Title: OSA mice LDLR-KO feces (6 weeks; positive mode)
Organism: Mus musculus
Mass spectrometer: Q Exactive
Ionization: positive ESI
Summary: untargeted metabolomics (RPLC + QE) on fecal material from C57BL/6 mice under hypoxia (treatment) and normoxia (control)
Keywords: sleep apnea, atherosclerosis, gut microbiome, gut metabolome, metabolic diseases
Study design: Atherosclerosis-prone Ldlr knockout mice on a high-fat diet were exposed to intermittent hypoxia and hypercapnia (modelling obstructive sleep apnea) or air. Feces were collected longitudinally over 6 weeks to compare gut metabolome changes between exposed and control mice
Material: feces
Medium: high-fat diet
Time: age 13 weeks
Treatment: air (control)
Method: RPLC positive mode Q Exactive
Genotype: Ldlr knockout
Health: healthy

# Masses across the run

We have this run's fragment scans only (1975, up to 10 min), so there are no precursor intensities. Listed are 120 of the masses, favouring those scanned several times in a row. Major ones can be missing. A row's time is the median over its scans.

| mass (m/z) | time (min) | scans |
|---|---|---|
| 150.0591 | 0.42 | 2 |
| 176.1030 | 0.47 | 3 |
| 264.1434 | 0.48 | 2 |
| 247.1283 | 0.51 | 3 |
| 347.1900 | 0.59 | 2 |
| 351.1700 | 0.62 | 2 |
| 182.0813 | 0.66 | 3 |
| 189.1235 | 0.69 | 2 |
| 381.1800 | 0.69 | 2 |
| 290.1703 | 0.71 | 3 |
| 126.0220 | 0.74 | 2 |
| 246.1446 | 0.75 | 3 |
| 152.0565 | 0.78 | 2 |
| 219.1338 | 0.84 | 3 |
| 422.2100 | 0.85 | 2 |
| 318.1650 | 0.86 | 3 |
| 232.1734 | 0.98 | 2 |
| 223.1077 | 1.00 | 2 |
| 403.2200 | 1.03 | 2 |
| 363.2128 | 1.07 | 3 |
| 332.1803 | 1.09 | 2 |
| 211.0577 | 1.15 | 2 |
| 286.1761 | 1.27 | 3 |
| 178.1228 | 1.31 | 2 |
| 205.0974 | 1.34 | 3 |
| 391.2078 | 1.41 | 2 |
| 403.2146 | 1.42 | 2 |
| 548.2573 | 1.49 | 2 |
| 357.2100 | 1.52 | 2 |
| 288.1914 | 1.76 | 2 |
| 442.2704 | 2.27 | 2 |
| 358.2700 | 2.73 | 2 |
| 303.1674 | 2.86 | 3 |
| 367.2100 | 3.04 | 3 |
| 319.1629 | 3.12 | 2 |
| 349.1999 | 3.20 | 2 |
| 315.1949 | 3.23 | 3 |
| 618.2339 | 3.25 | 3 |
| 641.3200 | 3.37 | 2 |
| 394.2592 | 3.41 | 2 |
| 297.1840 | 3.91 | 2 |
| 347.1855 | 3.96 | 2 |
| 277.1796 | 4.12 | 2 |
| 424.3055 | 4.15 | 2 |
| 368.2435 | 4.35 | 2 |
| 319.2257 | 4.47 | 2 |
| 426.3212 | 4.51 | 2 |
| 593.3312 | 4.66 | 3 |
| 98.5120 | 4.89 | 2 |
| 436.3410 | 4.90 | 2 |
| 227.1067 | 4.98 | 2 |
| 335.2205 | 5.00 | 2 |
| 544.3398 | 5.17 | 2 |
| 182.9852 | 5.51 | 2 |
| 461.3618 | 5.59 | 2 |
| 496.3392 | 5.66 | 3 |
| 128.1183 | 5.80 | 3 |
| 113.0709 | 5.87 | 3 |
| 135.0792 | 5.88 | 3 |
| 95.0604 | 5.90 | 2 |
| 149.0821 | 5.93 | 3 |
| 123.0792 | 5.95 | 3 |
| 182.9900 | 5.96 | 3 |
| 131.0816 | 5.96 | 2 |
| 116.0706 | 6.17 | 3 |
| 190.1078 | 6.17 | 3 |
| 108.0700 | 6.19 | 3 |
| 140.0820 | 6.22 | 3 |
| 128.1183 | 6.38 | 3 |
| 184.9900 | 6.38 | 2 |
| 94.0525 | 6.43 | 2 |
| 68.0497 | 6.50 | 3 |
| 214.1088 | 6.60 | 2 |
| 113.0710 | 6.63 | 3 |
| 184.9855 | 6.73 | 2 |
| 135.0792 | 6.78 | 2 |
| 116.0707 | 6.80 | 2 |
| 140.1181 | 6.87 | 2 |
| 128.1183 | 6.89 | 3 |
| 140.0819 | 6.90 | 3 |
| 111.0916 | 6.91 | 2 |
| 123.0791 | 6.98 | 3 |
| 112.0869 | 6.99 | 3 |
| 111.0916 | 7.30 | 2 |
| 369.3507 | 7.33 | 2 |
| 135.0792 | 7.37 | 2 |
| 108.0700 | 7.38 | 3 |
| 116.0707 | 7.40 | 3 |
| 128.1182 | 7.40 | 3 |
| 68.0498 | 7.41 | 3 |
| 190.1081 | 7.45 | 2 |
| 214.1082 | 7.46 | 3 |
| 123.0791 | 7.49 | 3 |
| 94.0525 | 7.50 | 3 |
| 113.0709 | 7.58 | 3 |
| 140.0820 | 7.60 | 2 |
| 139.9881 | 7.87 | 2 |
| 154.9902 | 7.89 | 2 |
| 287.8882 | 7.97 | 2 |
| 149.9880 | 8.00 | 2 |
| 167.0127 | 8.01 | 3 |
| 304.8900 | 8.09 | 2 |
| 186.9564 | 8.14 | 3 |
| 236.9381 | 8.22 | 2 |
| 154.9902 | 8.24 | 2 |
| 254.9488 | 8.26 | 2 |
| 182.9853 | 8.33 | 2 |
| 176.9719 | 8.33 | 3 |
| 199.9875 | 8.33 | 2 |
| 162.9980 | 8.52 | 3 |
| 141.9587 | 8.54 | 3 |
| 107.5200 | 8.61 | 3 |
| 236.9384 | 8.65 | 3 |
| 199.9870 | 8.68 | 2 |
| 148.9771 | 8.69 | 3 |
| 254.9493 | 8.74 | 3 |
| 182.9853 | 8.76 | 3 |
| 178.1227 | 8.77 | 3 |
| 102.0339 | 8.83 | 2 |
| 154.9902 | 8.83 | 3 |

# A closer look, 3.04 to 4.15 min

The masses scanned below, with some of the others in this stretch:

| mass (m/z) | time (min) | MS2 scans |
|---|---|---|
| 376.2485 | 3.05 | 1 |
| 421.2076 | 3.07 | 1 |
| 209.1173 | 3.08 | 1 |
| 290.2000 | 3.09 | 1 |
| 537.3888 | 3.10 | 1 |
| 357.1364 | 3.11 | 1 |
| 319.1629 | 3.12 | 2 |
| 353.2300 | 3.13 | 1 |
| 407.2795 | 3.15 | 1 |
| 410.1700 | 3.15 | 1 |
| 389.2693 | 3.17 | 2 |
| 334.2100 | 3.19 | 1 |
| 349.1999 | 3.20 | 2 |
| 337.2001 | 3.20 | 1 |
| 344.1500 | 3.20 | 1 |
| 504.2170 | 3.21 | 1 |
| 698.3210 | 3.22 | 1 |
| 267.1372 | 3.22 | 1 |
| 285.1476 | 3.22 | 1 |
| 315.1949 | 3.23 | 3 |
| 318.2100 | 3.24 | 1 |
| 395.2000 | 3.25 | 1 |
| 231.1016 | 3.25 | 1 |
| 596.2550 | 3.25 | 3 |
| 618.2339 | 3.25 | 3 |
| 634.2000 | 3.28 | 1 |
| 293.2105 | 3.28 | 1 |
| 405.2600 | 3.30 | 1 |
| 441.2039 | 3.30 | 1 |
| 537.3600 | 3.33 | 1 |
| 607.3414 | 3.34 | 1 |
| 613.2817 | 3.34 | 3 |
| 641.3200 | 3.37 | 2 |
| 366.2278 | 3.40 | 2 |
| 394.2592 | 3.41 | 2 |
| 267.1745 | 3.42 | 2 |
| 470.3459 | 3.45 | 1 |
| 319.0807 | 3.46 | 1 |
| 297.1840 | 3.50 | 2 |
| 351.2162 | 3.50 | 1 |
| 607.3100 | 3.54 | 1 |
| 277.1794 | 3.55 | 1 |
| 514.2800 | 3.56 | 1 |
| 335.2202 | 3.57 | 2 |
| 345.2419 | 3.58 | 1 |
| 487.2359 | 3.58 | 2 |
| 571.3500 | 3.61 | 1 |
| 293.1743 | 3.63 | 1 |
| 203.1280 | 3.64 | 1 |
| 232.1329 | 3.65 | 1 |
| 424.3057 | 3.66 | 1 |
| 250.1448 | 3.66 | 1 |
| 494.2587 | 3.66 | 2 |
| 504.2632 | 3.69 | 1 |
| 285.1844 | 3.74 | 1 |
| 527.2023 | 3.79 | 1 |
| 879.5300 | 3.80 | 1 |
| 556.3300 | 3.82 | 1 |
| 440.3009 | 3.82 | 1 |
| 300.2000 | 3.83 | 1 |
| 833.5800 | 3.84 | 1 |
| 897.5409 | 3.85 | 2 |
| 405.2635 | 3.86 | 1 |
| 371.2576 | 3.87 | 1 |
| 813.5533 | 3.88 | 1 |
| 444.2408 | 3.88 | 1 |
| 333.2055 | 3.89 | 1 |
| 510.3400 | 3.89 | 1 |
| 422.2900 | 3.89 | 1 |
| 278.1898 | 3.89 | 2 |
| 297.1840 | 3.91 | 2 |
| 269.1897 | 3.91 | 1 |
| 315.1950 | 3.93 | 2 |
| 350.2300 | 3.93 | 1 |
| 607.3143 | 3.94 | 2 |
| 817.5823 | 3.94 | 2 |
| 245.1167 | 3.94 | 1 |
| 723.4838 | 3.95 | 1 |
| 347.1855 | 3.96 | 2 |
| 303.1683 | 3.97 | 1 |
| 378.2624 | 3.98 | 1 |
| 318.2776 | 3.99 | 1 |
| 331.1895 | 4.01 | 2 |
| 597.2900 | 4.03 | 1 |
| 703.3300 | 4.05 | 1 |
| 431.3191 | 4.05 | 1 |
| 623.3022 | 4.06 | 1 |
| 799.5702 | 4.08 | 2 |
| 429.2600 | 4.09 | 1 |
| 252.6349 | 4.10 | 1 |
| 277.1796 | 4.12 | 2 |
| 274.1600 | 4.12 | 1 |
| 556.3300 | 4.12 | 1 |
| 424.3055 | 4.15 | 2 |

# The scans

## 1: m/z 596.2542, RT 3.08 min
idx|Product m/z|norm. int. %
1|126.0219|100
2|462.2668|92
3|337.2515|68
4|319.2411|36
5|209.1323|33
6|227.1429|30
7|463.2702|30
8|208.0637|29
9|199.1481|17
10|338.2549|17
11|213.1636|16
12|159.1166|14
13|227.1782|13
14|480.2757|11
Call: Tentatively 3-Sulfocholyltaurine, CC(CCC(=O)NCCS(=O)(=O)O)C1CCC2C3C(O)CC4CC(OS(=O)(=O)O)CCC4(C)C3CC(O)C12C or a related isomer (C26H45NO10S2, [M+H]+). Class: Steroids and steroid derivatives.
Peak formulas, by exact mass:
- m/z 126.0219 C2H8NO3S+
- m/z 159.1166 C12H15+
- m/z 199.1481 C15H19+
- m/z 208.0637 C7H14NO4S+
- m/z 209.1323 C16H17+
- m/z 213.1636 C16H21+
- m/z 227.1429 C16H19O+
- m/z 227.1782 C17H23+
- m/z 319.2411 C24H31+
- m/z 337.2515 C24H33O+
- m/z 462.2668 C22H40NO9+
Possible structures for C26H45NO10S2 [M+H]+ (probability):
- 3-Sulfocholyltaurine, CC(CCC(=O)NCCS(=O)(=O)O)C1CCC2C3C(O)CC4CC(OS(=O)(=O)O)CCC4(C)C3CC(O)C12C 40%
- CC(CCC(=O)NCCS(=O)(=O)O)C1CCC2C3C(OS(=O)(=O)O)CC4CC(O)CCC4(C)C3CC(O)C12C 13%
- CC(CCC(=O)NCCS(=O)(=O)O)C1CCC2C3C(OS(=O)(=O)O)C(O)C4CC(O)CCC4(C)C3CCC12C 6%
- none of these 41%

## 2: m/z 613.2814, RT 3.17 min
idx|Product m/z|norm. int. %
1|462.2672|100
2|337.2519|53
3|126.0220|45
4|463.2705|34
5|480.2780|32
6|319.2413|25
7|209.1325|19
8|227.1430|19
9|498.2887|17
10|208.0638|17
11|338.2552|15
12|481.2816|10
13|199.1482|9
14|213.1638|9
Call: Tentatively 3-Sulfocholyltaurine, CC(CCC(=O)NCCS(=O)(=O)O)C1CCC2C3C(O)CC4CC(OS(=O)(=O)O)CCC4(C)C3CC(O)C12C or a related isomer (C26H45NO10S2, [M+NH4]+).
Peak formulas, by exact mass:
- m/z 126.0220 C2H8NO3S+
- m/z 199.1482 C15H19+
- m/z 208.0638 C7H14NO4S+
- m/z 213.1638 C16H21+
- m/z 227.1430 C16H19O+
- m/z 462.2672 C22H40NO9+
- m/z 498.2887 C23H48NO6S2+
Possible structures for C26H45NO10S2 [M+NH4]+ (probability):
- 3-Sulfocholyltaurine, CC(CCC(=O)NCCS(=O)(=O)O)C1CCC2C3C(O)CC4CC(OS(=O)(=O)O)CCC4(C)C3CC(O)C12C 28%
- CC(CCC(=O)NCCS(=O)(=O)O)C1CCC2C3C(OS(=O)(=O)O)CC4CC(O)CCC4(C)C3CC(O)C12C 14%
- CC(CCC(=O)NCCS(=O)(=O)O)C1CCC2C3C(O)CC4CC(O)CCC4(C)C3CC(OS(=O)(=O)O)C12C (in silico) 3%
- none of these 55%

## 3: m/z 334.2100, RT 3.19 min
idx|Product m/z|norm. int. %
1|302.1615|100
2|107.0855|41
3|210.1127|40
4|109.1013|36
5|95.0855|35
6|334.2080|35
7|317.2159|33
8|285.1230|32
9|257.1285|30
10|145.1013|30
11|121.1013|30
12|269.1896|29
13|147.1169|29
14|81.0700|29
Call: Low-mass fragments fit 147.1169 C11H15+, 121.1013 C9H13+, 109.1013 C8H13+, 107.0855 C8H11+, 95.0855 C7H11+, 81.0700 C6H9+. Ranked ion formulas (unconfirmed): C18H28N3O3+ 0.39. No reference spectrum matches.

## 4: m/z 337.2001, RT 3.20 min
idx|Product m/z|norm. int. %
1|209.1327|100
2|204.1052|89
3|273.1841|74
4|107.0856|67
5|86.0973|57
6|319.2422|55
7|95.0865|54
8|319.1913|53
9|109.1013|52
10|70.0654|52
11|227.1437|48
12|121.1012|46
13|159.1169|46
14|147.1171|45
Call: Neutral losses: H2O to 319.1913, CH2O2 + H2O to 273.1841. Low-mass fragments fit 159.1169 C12H15+, 147.1171 C11H15+, 121.1012 C9H13+, 109.1013 C8H13+, 107.0856 C8H11+, 95.0865 C7H11+, 86.0973 C5H12N+, 70.0654 C4H8N+. Often a marker: 86.0973 (leucine or isoleucine immonium), 70.0654 (proline immonium); isomers are possible. No confident formula. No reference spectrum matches.

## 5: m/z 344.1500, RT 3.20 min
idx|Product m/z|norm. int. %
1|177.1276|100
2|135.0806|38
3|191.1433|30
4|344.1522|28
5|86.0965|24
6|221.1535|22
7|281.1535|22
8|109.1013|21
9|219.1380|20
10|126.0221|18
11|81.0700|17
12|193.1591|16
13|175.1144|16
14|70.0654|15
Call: Ion formula probably C16H26NO5S+. A better scan would help confirm this.
Peak formulas, by exact mass:
- m/z 70.0654 C4H8N+
- m/z 81.0700 C6H9+
- m/z 86.0965 C5H12N+
- m/z 109.1013 C8H13+
- m/z 126.0221 C2H8NO3S+
- m/z 135.0806 C9H11O+
- m/z 175.1144 C9H19OS+
- m/z 177.1276 C12H17O+
- m/z 191.1433 C13H19O+
- m/z 193.1591 C13H21O+
- m/z 219.1380 C14H19O2+
- m/z 221.1535 C14H21O2+
- m/z 344.1522 C16H26NO5S+ precursor

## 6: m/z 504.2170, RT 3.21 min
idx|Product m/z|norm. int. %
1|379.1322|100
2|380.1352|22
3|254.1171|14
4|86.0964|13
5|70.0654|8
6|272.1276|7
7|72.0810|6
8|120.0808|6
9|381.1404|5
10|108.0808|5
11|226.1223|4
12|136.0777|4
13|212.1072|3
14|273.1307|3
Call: Low-mass fragments fit 120.0808 C8H10N+, 86.0964 C5H12N+, 72.0810 C4H10N+, 70.0654 C4H8N+. No confident formula. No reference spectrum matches.

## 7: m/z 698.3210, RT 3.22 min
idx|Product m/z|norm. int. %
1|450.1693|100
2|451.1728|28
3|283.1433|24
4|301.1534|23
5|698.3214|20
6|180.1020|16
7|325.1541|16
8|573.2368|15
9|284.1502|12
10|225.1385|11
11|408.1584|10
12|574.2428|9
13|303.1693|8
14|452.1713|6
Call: C35H48N5O8S+; most likely C35H47N5O8S as [M+H]+. No structure assigned.
Peak formulas, by exact mass:
- m/z 180.1020 C10H14NO2+
- m/z 303.1693 C17H23N2O3+
- m/z 450.1693 C21H28N3O6S+
- m/z 573.2368 C28H37N4O7S+
- m/z 574.2428 C33H36NO8+
- m/z 698.3214 C35H48N5O8S+ precursor

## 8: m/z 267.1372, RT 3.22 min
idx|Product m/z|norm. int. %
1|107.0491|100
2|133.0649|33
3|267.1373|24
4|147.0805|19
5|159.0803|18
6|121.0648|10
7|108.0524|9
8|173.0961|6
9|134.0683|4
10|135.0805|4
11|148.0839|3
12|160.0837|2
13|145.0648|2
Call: C18H19O2+; most likely C18H18O2 as [M+H]+. No structure assigned.
Peak formulas, by exact mass:
- m/z 107.0491 C7H7O+
- m/z 121.0648 C8H9O+
- m/z 133.0649 C9H9O+
- m/z 147.0805 C10H11O+
- m/z 159.0803 C11H11O+
- m/z 173.0961 C12H13O+
- m/z 267.1373 C18H19O2+ precursor
Possible structures for C18H18O2 [M+H]+ (probability):
- 4b,5,6,10b,11,12-hexahydrochrysene-2,8-diol, Oc1ccc2c(c1)CCC1c3ccc(O)cc3CCC21 8%
- Oc1ccc2c(c1)CCC1(C2)Cc2ccc(O)cc2C1 5%
- Oc1ccc2c(c1)CC1(CC2)Cc2ccc(O)cc2C1 4%
- none of these 83%

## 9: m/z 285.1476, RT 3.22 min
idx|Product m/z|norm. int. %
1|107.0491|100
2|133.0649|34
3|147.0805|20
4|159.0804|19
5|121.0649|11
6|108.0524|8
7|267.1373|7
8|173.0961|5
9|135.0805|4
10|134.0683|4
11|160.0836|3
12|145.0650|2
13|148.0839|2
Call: [M+H-H2O]+ of Enterodiol (C18H22O4); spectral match. OCC(Cc1cccc(O)c1)C(CO)Cc1cccc(O)c1.
Peak formulas, by exact mass:
- m/z 107.0491 C7H7O+
- m/z 121.0649 C8H9O+
- m/z 133.0649 C9H9O+
- m/z 135.0805 C9H11O+
- m/z 145.0650 C10H9O+
- m/z 147.0805 C10H11O+
- m/z 159.0804 C11H11O+
- m/z 173.0961 C12H13O+
- m/z 267.1373 C18H19O2+

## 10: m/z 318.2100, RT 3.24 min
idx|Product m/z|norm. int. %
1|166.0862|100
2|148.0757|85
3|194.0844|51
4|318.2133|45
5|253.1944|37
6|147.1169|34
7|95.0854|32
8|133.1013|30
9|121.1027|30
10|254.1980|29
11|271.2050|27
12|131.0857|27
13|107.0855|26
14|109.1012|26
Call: Low-mass fragments fit 109.1012 C8H13+, 107.0855 C8H11+, 95.0854 C7H11+. Ranked ion formulas (unconfirmed): C16H32NO3S+ 0.41. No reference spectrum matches.

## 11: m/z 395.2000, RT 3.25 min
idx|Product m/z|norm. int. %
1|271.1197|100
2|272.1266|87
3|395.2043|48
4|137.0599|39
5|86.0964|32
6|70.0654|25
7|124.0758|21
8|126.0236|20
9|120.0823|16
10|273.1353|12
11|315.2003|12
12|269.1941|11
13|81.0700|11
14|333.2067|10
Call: Ion formula probably C23H27N2O4+.
Peak formulas, by exact mass:
- m/z 70.0654 C4H8N+
- m/z 81.0700 C6H9+
- m/z 86.0964 C5H12N+
- m/z 124.0758 C7H10NO+
- m/z 137.0599 C8H9O2+
- m/z 271.1197 C16H17NO3+•
- m/z 272.1266 C16H18NO3+
- m/z 273.1353 C16H19NO3+•

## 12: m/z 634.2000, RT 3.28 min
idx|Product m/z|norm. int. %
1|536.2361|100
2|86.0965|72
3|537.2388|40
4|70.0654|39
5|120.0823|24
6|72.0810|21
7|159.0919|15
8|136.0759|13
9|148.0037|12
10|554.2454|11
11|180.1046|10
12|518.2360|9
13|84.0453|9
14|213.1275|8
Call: Neutral losses: SO3 to 554.2454. Low-mass fragments fit 86.0965 C5H12N+, 84.0453 C4H6NO+, 72.0810 C4H10N+, 70.0654 C4H8N+. Often a marker: 86.0965 (leucine or isoleucine immonium), 70.0654 (proline immonium); isomers are possible. No confident formula. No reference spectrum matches.

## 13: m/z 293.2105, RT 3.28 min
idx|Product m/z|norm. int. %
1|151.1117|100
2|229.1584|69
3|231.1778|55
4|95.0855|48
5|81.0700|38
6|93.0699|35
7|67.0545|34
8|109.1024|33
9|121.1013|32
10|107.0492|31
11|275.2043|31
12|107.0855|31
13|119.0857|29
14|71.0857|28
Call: Low-mass fragments fit 121.1013 C9H13+, 119.0857 C9H11+, 107.0855 C8H11+, 95.0855 C7H11+, 93.0699 C7H9+, 81.0700 C6H9+, 71.0857 C5H11+, 67.0545 C5H7+. No confident formula. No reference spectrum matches.

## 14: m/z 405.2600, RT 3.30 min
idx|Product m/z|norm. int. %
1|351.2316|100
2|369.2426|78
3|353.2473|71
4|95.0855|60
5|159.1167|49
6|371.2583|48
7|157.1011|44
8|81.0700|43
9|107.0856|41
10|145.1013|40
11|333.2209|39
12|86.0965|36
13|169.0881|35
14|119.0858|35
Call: Low-mass fragments fit 159.1167 C12H15+, 157.1011 C12H13+, 145.1013 C11H13+, 119.0858 C9H11+, 107.0856 C8H11+, 95.0855 C7H11+, 86.0965 C5H12N+, 81.0700 C6H9+. Often a marker: 86.0965 (leucine or isoleucine immonium); isomers are possible. No confident formula. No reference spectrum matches.

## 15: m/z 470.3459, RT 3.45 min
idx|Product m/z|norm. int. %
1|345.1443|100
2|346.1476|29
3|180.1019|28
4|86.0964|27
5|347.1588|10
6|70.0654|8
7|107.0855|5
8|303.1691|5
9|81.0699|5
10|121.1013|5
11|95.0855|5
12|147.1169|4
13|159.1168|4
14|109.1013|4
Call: Low-mass fragments fit 107.0855 C8H11+, 86.0964 C5H12N+, 81.0699 C6H9+, 70.0654 C4H8N+. Often a marker: 86.0964 (leucine or isoleucine immonium); isomers are possible. No confident formula. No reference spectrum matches.

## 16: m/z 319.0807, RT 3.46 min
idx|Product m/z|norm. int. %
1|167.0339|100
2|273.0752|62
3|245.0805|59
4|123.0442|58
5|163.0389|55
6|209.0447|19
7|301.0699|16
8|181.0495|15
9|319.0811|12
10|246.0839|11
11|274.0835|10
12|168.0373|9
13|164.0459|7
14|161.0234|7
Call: Tentatively COc1cc(O)c2c(c1)OC(c1ccc(O)c(O)c1)C(O)C2=O (C16H14O7, [M+H]+).
Peak formulas, by exact mass:
- m/z 123.0442 C7H7O2+
- m/z 161.0234 C9H5O3+
- m/z 163.0389 C9H7O3+
- m/z 167.0339 C8H7O4+
- m/z 181.0495 C9H9O4+
- m/z 209.0447 C10H9O5+
- m/z 245.0805 C14H13O4+
- m/z 273.0752 C15H13O5+
- m/z 301.0699 C16H13O6+
- m/z 319.0811 C16H15O7+ precursor
Possible structures for C16H14O7 [M+H]+ (probability):
- COc1cc(O)c2c(c1)OC(c1ccc(O)c(O)c1)C(O)C2=O 56%
- Cc1c(O)cc2c(c1O)C(=O)C(O)C(c1ccc(O)c(O)c1)O2 11%
- Cc1c(O)cc(O)c2c1OC(c1ccc(O)c(O)c1)C(O)C2=O 5%
- none of these 28%

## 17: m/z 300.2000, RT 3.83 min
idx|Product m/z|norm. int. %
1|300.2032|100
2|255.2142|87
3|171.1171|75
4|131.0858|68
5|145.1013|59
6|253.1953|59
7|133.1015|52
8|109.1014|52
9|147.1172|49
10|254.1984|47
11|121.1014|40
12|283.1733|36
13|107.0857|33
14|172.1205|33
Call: Neutral losses: NH3 to 283.1733. Low-mass fragments fit 121.1014 C9H13+, 109.1014 C8H13+, 107.0857 C8H11+. No confident formula. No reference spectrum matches.

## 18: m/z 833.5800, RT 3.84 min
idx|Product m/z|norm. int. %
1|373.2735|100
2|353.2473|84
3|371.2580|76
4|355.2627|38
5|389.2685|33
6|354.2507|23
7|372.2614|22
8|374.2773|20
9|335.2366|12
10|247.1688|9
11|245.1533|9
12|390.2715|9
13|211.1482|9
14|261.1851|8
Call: No confident formula. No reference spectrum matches.

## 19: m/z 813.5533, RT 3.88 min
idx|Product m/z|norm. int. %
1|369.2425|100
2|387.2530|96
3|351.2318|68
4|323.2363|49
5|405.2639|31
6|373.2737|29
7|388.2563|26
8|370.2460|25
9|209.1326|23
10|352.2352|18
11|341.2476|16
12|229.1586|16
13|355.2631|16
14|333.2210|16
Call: Ion formula probably C48H77O10+.
Peak formulas, by exact mass:
- m/z 209.1326 C16H17+
- m/z 229.1586 C16H21O+
- m/z 323.2363 C23H31O+
- m/z 333.2210 C24H29O+
- m/z 341.2476 C23H33O2+
- m/z 351.2318 C24H31O2+
- m/z 355.2631 C24H35O2+
- m/z 369.2425 C24H33O3+
- m/z 373.2737 C24H37O3+
- m/z 387.2530 C24H35O4+
- m/z 405.2639 C24H37O5+

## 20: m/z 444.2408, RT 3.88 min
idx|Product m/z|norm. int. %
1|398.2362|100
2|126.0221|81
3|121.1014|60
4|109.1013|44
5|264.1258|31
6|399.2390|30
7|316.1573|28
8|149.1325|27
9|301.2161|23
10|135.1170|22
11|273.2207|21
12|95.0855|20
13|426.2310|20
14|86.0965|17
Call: C22H38NO6S+; most likely C22H37NO6S as [M+H]+. No structure assigned. Class: Prenol lipids.
Peak formulas, by exact mass:
- m/z 86.0965 C5H12N+
- m/z 95.0855 C7H11+
- m/z 109.1013 C8H13+
- m/z 121.1014 C9H13+
- m/z 126.0221 C2H8NO3S+
- m/z 135.1170 C10H15+
- m/z 149.1325 C11H17+
- m/z 264.1258 C11H22NO4S+
- m/z 273.2207 C19H29O+
- m/z 301.2161 C20H29O2+
- m/z 316.1573 C15H26NO4S+
- m/z 398.2362 C21H36NO4S+
- m/z 426.2310 C22H36NO5S+

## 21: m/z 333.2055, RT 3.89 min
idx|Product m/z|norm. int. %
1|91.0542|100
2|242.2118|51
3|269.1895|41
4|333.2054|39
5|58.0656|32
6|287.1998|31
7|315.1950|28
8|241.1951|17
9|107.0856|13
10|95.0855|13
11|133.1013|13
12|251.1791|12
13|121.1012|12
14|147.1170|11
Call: C20H29O4+; most likely C20H28O4 as [M+H]+. No structure assigned.
Peak formulas, by exact mass:
- m/z 91.0542 C7H7+
- m/z 95.0855 C7H11+
- m/z 107.0856 C8H11+
- m/z 121.1012 C9H13+
- m/z 133.1013 C10H13+
- m/z 147.1170 C11H15+
- m/z 241.1951 C18H25+
- m/z 251.1791 C19H23+
- m/z 269.1895 C19H25O+
- m/z 287.1998 C19H27O2+
- m/z 315.1950 C20H27O3+
- m/z 333.2054 C20H29O4+ precursor

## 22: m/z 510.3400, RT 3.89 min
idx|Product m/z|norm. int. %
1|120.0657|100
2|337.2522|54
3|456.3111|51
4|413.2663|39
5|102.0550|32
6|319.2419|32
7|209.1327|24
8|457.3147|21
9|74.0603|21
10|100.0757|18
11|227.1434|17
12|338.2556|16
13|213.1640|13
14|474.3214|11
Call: Likely Thr-CA, CC(O)C(NC(=O)CCC(C)C1CCC2C3C(O)CC4CC(O)CCC4(C)C3CC(O)C12C)C(=O)O or a close isomer (C28H47NO7, [M+H]+).
Peak formulas, by exact mass:
- m/z 74.0603 C3H8NO+
- m/z 100.0757 C5H10NO+
- m/z 102.0550 C4H8NO2+
- m/z 120.0657 C4H10NO3+
- m/z 209.1327 C16H17+
- m/z 213.1640 C16H21+
- m/z 227.1434 C16H19O+
- m/z 413.2663 C26H37O4+
- m/z 456.3111 C28H42NO4+
- m/z 474.3214 C28H44NO5+

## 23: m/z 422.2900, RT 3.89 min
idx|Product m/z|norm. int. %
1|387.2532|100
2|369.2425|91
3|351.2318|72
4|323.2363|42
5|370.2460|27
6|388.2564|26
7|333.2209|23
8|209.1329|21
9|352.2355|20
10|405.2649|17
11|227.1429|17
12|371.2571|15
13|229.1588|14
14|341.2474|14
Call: Tentatively 3a-7,12-diketo-cholanic-acid, CC(CCC(=O)O)C1CCC2C3C(=O)CC4CC(O)CCC4(C)C3CC(=O)C12C or a related isomer (C24H36O5, [M+NH4]+).
Peak formulas, by exact mass:
- m/z 209.1329 C16H17+
- m/z 227.1429 C16H19O+
- m/z 229.1588 C16H21O+
- m/z 323.2363 C23H31O+
- m/z 333.2209 C24H29O+
- m/z 341.2474 C23H33O2+
- m/z 351.2318 C24H31O2+
- m/z 369.2425 C24H33O3+
- m/z 387.2532 C24H35O4+
- m/z 405.2649 C24H37O5+
Possible structures for C24H36O5 [M+NH4]+ (probability):
- 3a-7,12-diketo-cholanic-acid, CC(CCC(=O)O)C1CCC2C3C(=O)CC4CC(O)CCC4(C)C3CC(=O)C12C 34%
- 3alpha-Hydroxy-1,7-dioxo-5beta-cholan-24-oic Acid, CC(CCC(=O)O)C1CCC2C3C(=O)CC4CC(O)CC(=O)C4(C)C3CCC12C 5%
- CC(CCC(=O)O)C1CCC2C3CC(=O)C4CC(=O)CCC4(C)C3CC(O)C12C 3%
- none of these 58%

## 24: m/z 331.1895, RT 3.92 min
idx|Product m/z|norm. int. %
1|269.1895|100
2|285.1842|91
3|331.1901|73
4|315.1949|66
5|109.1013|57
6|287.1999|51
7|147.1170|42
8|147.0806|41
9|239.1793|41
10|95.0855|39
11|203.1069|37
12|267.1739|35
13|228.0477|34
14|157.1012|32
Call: C20H27O4+; most likely C20H26O4 as [M+H]+. No structure assigned.
Peak formulas, by exact mass:
- m/z 95.0855 C7H11+
- m/z 109.1013 C8H13+
- m/z 147.0806 C10H11O+
- m/z 147.1170 C11H15+
- m/z 157.1012 C12H13+
- m/z 203.1069 C13H15O2+
- m/z 239.1793 C18H23+
- m/z 267.1739 C19H23O+
- m/z 269.1895 C19H25O+
- m/z 285.1842 C19H25O2+
- m/z 287.1999 C19H27O2+
- m/z 331.1901 C20H27O4+ precursor
Possible structures for C20H26O4 [M+H]+ (probability):
- CC(C(=O)O)c1ccc2c(c1)CCC1C(C)(C(=O)O)CCCC21C 10%
- 15-Hydroxy-7-oxodehydroabietic acid, CC(C)(O)c1ccc2c(c1)C(=O)CC1C(C)(C(=O)O)CCCC21C 6%
- none of these 84%

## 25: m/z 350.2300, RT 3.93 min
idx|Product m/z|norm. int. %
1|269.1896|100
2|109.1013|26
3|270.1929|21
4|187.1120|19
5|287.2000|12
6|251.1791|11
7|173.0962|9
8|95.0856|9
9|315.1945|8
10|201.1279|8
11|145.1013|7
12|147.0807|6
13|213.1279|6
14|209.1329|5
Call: Comes out with scan 21, and together they fit one molecule, C20H28O4, as [M+H]+ there and [M+NH4]+ here. That would make the ion C20H32NO4+.
Peak formulas, by exact mass:
- m/z 95.0856 C7H11+
- m/z 109.1013 C8H13+
- m/z 145.1013 C11H13+
- m/z 147.0807 C10H11O+
- m/z 173.0962 C12H13O+
- m/z 187.1120 C13H15O+
- m/z 201.1279 C14H17O+
- m/z 251.1791 C19H23+
- m/z 269.1896 C19H25O+
- m/z 287.2000 C19H27O2+
- m/z 315.1945 C20H27O3+
Possible structures for C20H28O4 [M+NH4]+ (probability):
- CC(C)(O)c1ccc2c(c1)C(O)CC1C(C)(C(=O)O)CCCC21C 4%
- C=C1C(O)CCC2(CO)CCC34C(=O)OC(CC3C)C3CC1C2C34 3%
- 7beta,12alpha-Dihydroxykaurenolide, C=C1CC23CC1C(O)CC2C1(C)CCCC2(C)C(=O)OC(C21)C3O 3%
- none of these 90%

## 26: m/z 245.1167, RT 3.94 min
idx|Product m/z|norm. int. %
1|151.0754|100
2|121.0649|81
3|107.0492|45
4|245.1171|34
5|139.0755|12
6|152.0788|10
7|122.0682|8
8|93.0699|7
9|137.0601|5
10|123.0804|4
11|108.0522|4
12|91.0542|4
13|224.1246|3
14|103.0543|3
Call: Likely Batatasin IV, COc1cc(O)cc(CCc2ccccc2O)c1 or a close isomer (C15H16O3, [M+H]+).
Peak formulas, by exact mass:
- m/z 93.0699 C7H9+
- m/z 107.0492 C7H7O+
- m/z 121.0649 C8H9O+
- m/z 137.0601 C8H9O2+
- m/z 139.0755 C8H11O2+
- m/z 151.0754 C9H11O2+
- m/z 245.1171 C15H17O3+ precursor
Possible structures for C15H16O3 [M+H]+ (probability):
- Batatasin IV, COc1cc(O)cc(CCc2ccccc2O)c1 42%
- COc1cc(O)cc(CCc2ccc(O)cc2)c1 23%
- batatasin III, COc1cc(O)cc(CCc2cccc(O)c2)c1 9%
- none of these 26%

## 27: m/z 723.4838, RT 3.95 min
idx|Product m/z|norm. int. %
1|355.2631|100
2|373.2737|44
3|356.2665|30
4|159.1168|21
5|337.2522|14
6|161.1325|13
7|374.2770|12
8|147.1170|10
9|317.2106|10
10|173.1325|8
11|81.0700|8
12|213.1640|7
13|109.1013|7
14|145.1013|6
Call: Low-mass fragments fit 173.1325 C13H17+, 161.1325 C12H17+, 159.1168 C12H15+, 147.1170 C11H15+, 145.1013 C11H13+, 109.1013 C8H13+, 81.0700 C6H9+. No confident formula. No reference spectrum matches.

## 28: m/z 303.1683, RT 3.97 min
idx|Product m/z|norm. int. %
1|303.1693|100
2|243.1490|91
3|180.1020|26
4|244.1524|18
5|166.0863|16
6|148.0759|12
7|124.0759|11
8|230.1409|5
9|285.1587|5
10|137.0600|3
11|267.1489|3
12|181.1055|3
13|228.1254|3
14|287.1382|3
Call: Tentatively CCC1=C(C)C(=O)NC1=Cc1[nH]c(C)c(CCC(=O)O)c1C or a related isomer (C17H22N2O3, [M+H]+).
Peak formulas, by exact mass:
- m/z 124.0759 C7H10NO+
- m/z 148.0759 C9H10NO+
- m/z 166.0863 C9H12NO2+
- m/z 180.1020 C10H14NO2+
- m/z 243.1490 C15H19N2O+
- m/z 285.1587 C17H21N2O2+
- m/z 303.1693 C17H23N2O3+ precursor
Possible structures for C17H22N2O3 [M+H]+ (probability):
- CCC1=C(C)C(=O)NC1=Cc1[nH]c(C)c(CCC(=O)O)c1C 29%
- CCC1=C(CC)C(=Cc2[nH]cc(CCC(=O)O)c2C)NC1=O 5%
- CCC1=C(C)C(=O)NC1=Cc1cc(C)c(CCCC(=O)O)[nH]1 4%
- none of these 62%

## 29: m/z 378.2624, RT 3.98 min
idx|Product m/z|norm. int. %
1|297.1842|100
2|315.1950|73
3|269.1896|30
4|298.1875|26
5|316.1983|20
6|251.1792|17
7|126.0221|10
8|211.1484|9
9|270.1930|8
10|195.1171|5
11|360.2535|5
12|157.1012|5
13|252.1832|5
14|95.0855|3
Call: C22H36NO4+; most likely C22H32O4 as [M+NH4]+. No structure assigned.
Peak formulas, by exact mass:
- m/z 157.1012 C12H13+
- m/z 195.1171 C15H15+
- m/z 251.1792 C19H23+
- m/z 269.1896 C19H25O+
- m/z 297.1842 C20H25O2+
- m/z 315.1950 C20H27O3+
- m/z 360.2535 C22H34NO3+

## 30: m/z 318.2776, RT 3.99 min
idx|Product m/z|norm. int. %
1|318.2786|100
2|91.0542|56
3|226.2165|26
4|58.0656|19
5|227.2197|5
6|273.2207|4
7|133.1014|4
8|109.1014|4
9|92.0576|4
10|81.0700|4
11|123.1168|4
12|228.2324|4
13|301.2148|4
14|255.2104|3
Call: C21H36NO+; most likely C21H36NO as [M]+. No structure assigned.
Peak formulas, by exact mass:
- m/z 58.0656 C3H8N+
- m/z 81.0700 C6H9+
- m/z 91.0542 C7H7+
- m/z 109.1014 C8H13+
- m/z 123.1168 C9H15+
- m/z 133.1014 C10H13+
- m/z 226.2165 C14H28NO+
- m/z 228.2324 C14H30NO+
- m/z 255.2104 C19H27+
- m/z 273.2207 C19H29O+
- m/z 318.2786 C21H36NO+ precursor
Possible structures for C21H36NO [M]+ (probability):
- CC(=O)CCCCCCCCCC[N+](C)(C)Cc1ccccc1 (in silico) 23%
- none of these 77%

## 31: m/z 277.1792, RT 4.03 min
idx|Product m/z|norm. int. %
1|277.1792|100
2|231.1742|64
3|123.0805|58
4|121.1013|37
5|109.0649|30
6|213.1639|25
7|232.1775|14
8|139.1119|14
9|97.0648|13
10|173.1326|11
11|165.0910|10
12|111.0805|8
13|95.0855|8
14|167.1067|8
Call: Tentatively 13-Keto-8(14)-Podocarpen-18-oic acid, CC1(C(=O)O)CCCC2(C)C3CCC(=O)C=C3CCC12 (C17H24O3, [M+H]+).
Peak formulas, by exact mass:
- m/z 95.0855 C7H11+
- m/z 97.0648 C6H9O+
- m/z 109.0649 C7H9O+
- m/z 111.0805 C7H11O+
- m/z 121.1013 C9H13+
- m/z 123.0805 C8H11O+
- m/z 139.1119 C9H15O+
- m/z 165.0910 C10H13O2+
- m/z 167.1067 C10H15O2+
- m/z 173.1326 C13H17+
- m/z 213.1639 C16H21+
- m/z 231.1742 C16H23O+
- m/z 277.1792 C17H25O3+ precursor
Possible structures for C17H24O3 [M+H]+ (probability):
- 13-Keto-8(14)-Podocarpen-18-oic acid, CC1(C(=O)O)CCCC2(C)C3CCC(=O)C=C3CCC12 61%
- none of these 39%

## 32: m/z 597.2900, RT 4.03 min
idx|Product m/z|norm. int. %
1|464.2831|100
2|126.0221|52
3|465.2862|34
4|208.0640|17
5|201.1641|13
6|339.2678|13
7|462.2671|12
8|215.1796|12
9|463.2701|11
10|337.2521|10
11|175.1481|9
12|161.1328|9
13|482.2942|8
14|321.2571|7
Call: Likely Taurochenodeoxycholic acid 3-sulfate, CC(CCC(=O)NCCS(=O)(=O)O)C1CCC2C3C(O)CC4CC(OS(=O)(=O)O)CCC4(C)C3CCC12C or a close isomer (C26H45NO9S2, [M+NH4]+).
Peak formulas, by exact mass:
- m/z 126.0221 C2H8NO3S+
- m/z 161.1328 C12H17+
- m/z 175.1481 C13H19+
- m/z 201.1641 C15H21+
- m/z 208.0640 C7H14NO4S+
- m/z 215.1796 C16H23+
- m/z 339.2678 C24H35O+
- m/z 462.2671 C22H40NO9+
- m/z 463.2701 C23H43O7S+
- m/z 464.2831 C22H42NO9+
- m/z 482.2942 C23H48NO5S2+
Possible structures for C26H45NO9S2 [M+NH4]+ (probability):
- Taurochenodeoxycholic acid 3-sulfate, CC(CCC(=O)NCCS(=O)(=O)O)C1CCC2C3C(O)CC4CC(OS(=O)(=O)O)CCC4(C)C3CCC12C 38%
- Taurochenodeoxycholic acid 7-sulfate, CC(CCC(=O)NCCS(=O)(=O)O)C1CCC2C3C(OS(=O)(=O)O)CC4CC(O)CCC4(C)C3CCC12C 12%
- taurodeoxycholic acid 3-sulfate, CC(CCC(=O)NCCS(=O)(=O)O)C1CCC2C3CCC4CC(OS(=O)(=O)O)CCC4(C)C3CC(O)C12C 9%
- none of these 41%

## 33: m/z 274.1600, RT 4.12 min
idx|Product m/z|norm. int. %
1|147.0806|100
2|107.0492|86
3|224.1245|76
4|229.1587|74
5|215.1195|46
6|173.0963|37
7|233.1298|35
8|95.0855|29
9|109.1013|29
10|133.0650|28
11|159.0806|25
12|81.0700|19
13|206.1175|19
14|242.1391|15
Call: Low-mass fragments fit 109.1013 C8H13+, 95.0855 C7H11+, 81.0700 C6H9+. No confident formula. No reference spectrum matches.

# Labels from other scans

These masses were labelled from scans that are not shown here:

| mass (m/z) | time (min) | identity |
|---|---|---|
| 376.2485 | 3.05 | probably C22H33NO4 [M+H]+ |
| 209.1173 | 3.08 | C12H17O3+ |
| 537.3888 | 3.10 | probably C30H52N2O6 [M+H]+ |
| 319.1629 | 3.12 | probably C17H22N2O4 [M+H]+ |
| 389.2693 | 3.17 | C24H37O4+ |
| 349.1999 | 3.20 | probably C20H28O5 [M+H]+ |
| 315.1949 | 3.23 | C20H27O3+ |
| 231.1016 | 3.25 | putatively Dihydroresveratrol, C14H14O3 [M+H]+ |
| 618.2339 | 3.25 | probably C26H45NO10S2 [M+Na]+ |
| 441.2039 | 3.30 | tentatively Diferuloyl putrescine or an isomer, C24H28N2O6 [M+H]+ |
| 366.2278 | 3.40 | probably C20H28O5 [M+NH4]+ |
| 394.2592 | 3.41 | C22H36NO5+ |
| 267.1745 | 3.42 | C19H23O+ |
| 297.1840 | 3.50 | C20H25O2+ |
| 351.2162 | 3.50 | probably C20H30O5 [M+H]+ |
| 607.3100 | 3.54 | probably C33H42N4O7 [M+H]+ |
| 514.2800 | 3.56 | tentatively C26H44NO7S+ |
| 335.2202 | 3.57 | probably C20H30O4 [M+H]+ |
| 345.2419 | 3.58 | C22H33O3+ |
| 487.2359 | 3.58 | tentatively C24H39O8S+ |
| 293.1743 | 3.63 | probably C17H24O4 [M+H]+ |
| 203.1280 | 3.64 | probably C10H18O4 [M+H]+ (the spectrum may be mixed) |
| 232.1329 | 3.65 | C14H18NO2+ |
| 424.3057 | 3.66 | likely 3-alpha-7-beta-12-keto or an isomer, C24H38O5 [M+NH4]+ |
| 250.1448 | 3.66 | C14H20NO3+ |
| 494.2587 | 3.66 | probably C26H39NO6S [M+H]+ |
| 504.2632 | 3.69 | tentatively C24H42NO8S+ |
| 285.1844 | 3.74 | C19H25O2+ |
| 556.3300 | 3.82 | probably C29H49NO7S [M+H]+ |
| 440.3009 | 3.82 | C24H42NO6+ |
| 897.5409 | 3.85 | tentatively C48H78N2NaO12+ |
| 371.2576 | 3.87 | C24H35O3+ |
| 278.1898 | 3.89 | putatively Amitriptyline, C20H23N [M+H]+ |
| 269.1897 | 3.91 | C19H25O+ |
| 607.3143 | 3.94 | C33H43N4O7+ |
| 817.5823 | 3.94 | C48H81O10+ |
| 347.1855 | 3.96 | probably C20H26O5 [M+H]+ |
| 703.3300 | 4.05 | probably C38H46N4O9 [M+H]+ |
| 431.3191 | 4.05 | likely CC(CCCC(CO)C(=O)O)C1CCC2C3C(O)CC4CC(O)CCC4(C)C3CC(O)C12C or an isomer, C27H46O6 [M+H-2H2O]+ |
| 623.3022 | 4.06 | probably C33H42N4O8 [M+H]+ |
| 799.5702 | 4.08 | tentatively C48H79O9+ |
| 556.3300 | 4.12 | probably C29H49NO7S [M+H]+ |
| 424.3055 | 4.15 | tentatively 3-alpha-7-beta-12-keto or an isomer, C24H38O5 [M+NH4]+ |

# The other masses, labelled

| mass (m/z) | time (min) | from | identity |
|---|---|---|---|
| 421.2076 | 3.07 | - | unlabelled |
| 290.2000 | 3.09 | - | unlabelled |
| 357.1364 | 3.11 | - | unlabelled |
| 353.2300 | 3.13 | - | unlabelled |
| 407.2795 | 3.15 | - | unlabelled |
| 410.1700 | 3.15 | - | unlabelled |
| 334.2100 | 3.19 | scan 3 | unlabelled |
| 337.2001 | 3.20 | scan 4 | unlabelled |
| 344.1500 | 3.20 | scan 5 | tentatively C16H26NO5S+ |
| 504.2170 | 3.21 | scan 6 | unlabelled |
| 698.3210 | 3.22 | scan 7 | probably C35H47N5O8S [M+H]+ |
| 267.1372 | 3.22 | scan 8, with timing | probably [M+H-2H2O]+ of the molecule that gives 285.1476 (putatively Enterodiol) |
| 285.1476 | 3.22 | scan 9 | putatively Enterodiol, C18H22O4 [M+H-H2O]+ |
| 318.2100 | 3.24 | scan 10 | unlabelled |
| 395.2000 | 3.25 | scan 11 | tentatively C23H27N2O4+ |
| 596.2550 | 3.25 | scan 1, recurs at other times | tentatively 3-Sulfocholyltaurine or an isomer, C26H45NO10S2 [M+H]+ (perhaps background, or a peak's tail) |
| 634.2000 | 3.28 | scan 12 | unlabelled |
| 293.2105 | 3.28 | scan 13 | unlabelled |
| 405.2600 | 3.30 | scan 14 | unlabelled |
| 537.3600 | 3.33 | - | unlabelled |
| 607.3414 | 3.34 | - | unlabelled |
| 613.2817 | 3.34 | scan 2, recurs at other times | tentatively 3-Sulfocholyltaurine or an isomer, C26H45NO10S2 [M+NH4]+ (perhaps background, or a peak's tail) |
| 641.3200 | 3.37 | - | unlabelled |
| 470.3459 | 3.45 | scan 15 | unlabelled |
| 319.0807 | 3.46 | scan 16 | tentatively COc1cc(O)c2c(c1)OC(c1ccc(O)c(O)c1)C(O)C2=O, C16H14O7 [M+H]+ |
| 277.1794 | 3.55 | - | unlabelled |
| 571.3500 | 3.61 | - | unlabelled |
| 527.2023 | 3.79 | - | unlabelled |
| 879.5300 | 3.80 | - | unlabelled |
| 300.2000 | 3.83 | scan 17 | unlabelled |
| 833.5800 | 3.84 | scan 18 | unlabelled |
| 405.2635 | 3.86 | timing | probably [M+H]+ of the molecule that gives 422.2900 (tentatively 3a-7,12-diketo-cholanic-acid or an isomer) |
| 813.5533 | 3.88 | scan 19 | tentatively C48H77O10+ |
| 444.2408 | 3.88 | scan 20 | probably C22H37NO6S [M+H]+ |
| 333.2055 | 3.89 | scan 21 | probably C20H28O4 [M+H]+ |
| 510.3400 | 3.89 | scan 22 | likely Thr-CA or an isomer, C28H47NO7 [M+H]+ |
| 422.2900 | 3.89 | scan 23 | tentatively 3a-7,12-diketo-cholanic-acid or an isomer, C24H36O5 [M+NH4]+ |
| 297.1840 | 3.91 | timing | probably [M+H-2H2O]+ of the molecule that gives 333.2055 (C20H28O4) |
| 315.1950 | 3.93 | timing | probably [M+H-H2O]+ of the molecule that gives 333.2055 (C20H28O4) |
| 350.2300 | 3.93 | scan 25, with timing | probably [M+NH4]+ of the molecule that gives 333.2055 (C20H28O4) |
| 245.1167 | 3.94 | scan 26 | likely Batatasin IV or an isomer, C15H16O3 [M+H]+ |
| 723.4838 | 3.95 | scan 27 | unlabelled |
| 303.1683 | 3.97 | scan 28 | tentatively CCC1=C(C)C(=O)NC1=Cc1[nH]c(C)c(CCC(=O)O)c1C or an isomer, C17H22N2O3 [M+H]+ |
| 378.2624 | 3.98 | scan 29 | probably C22H32O4 [M+NH4]+ |
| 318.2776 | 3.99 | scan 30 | probably C21H36NO [M]+ |
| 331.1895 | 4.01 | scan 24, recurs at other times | probably C20H26O4 [M+H]+ (perhaps background, or a peak's tail) |
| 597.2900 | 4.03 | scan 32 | likely Taurochenodeoxycholic acid 3-sulfate or an isomer, C26H45NO9S2 [M+NH4]+ |
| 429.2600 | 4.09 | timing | probably [M+Na]+ of the molecule that gives 424.3055 (tentatively 3-alpha-7-beta-12-keto or an isomer) |
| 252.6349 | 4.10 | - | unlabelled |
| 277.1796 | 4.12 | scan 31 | tentatively 13-Keto-8(14)-Podocarpen-18-oic acid, C17H24O3 [M+H]+ |
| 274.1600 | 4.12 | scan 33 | unlabelled |

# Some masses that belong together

- At 3.22 min, 2 masses probably come from one molecule, putatively Enterodiol (C18H22O4): 285.1476 [M+H-H2O]+ and 267.1372 [M+H-2H2O]+.
- At 3.89 min, 4 masses probably come from one molecule, C20H28O4: 333.2055 [M+H]+, 350.2300 [M+NH4]+, 315.1950 [M+H-H2O]+ and 297.1840 [M+H-2H2O]+.
- At 3.89 min, 2 masses probably come from one molecule, tentatively 3a-7,12-diketo-cholanic-acid or an isomer (C24H36O5): 422.2900 [M+NH4]+ and 405.2635 [M+H]+.
- At 4.15 min, 2 masses probably come from one molecule, tentatively 3-alpha-7-beta-12-keto or an isomer (C24H38O5): 424.3055 [M+NH4]+ and 429.2600 [M+Na]+.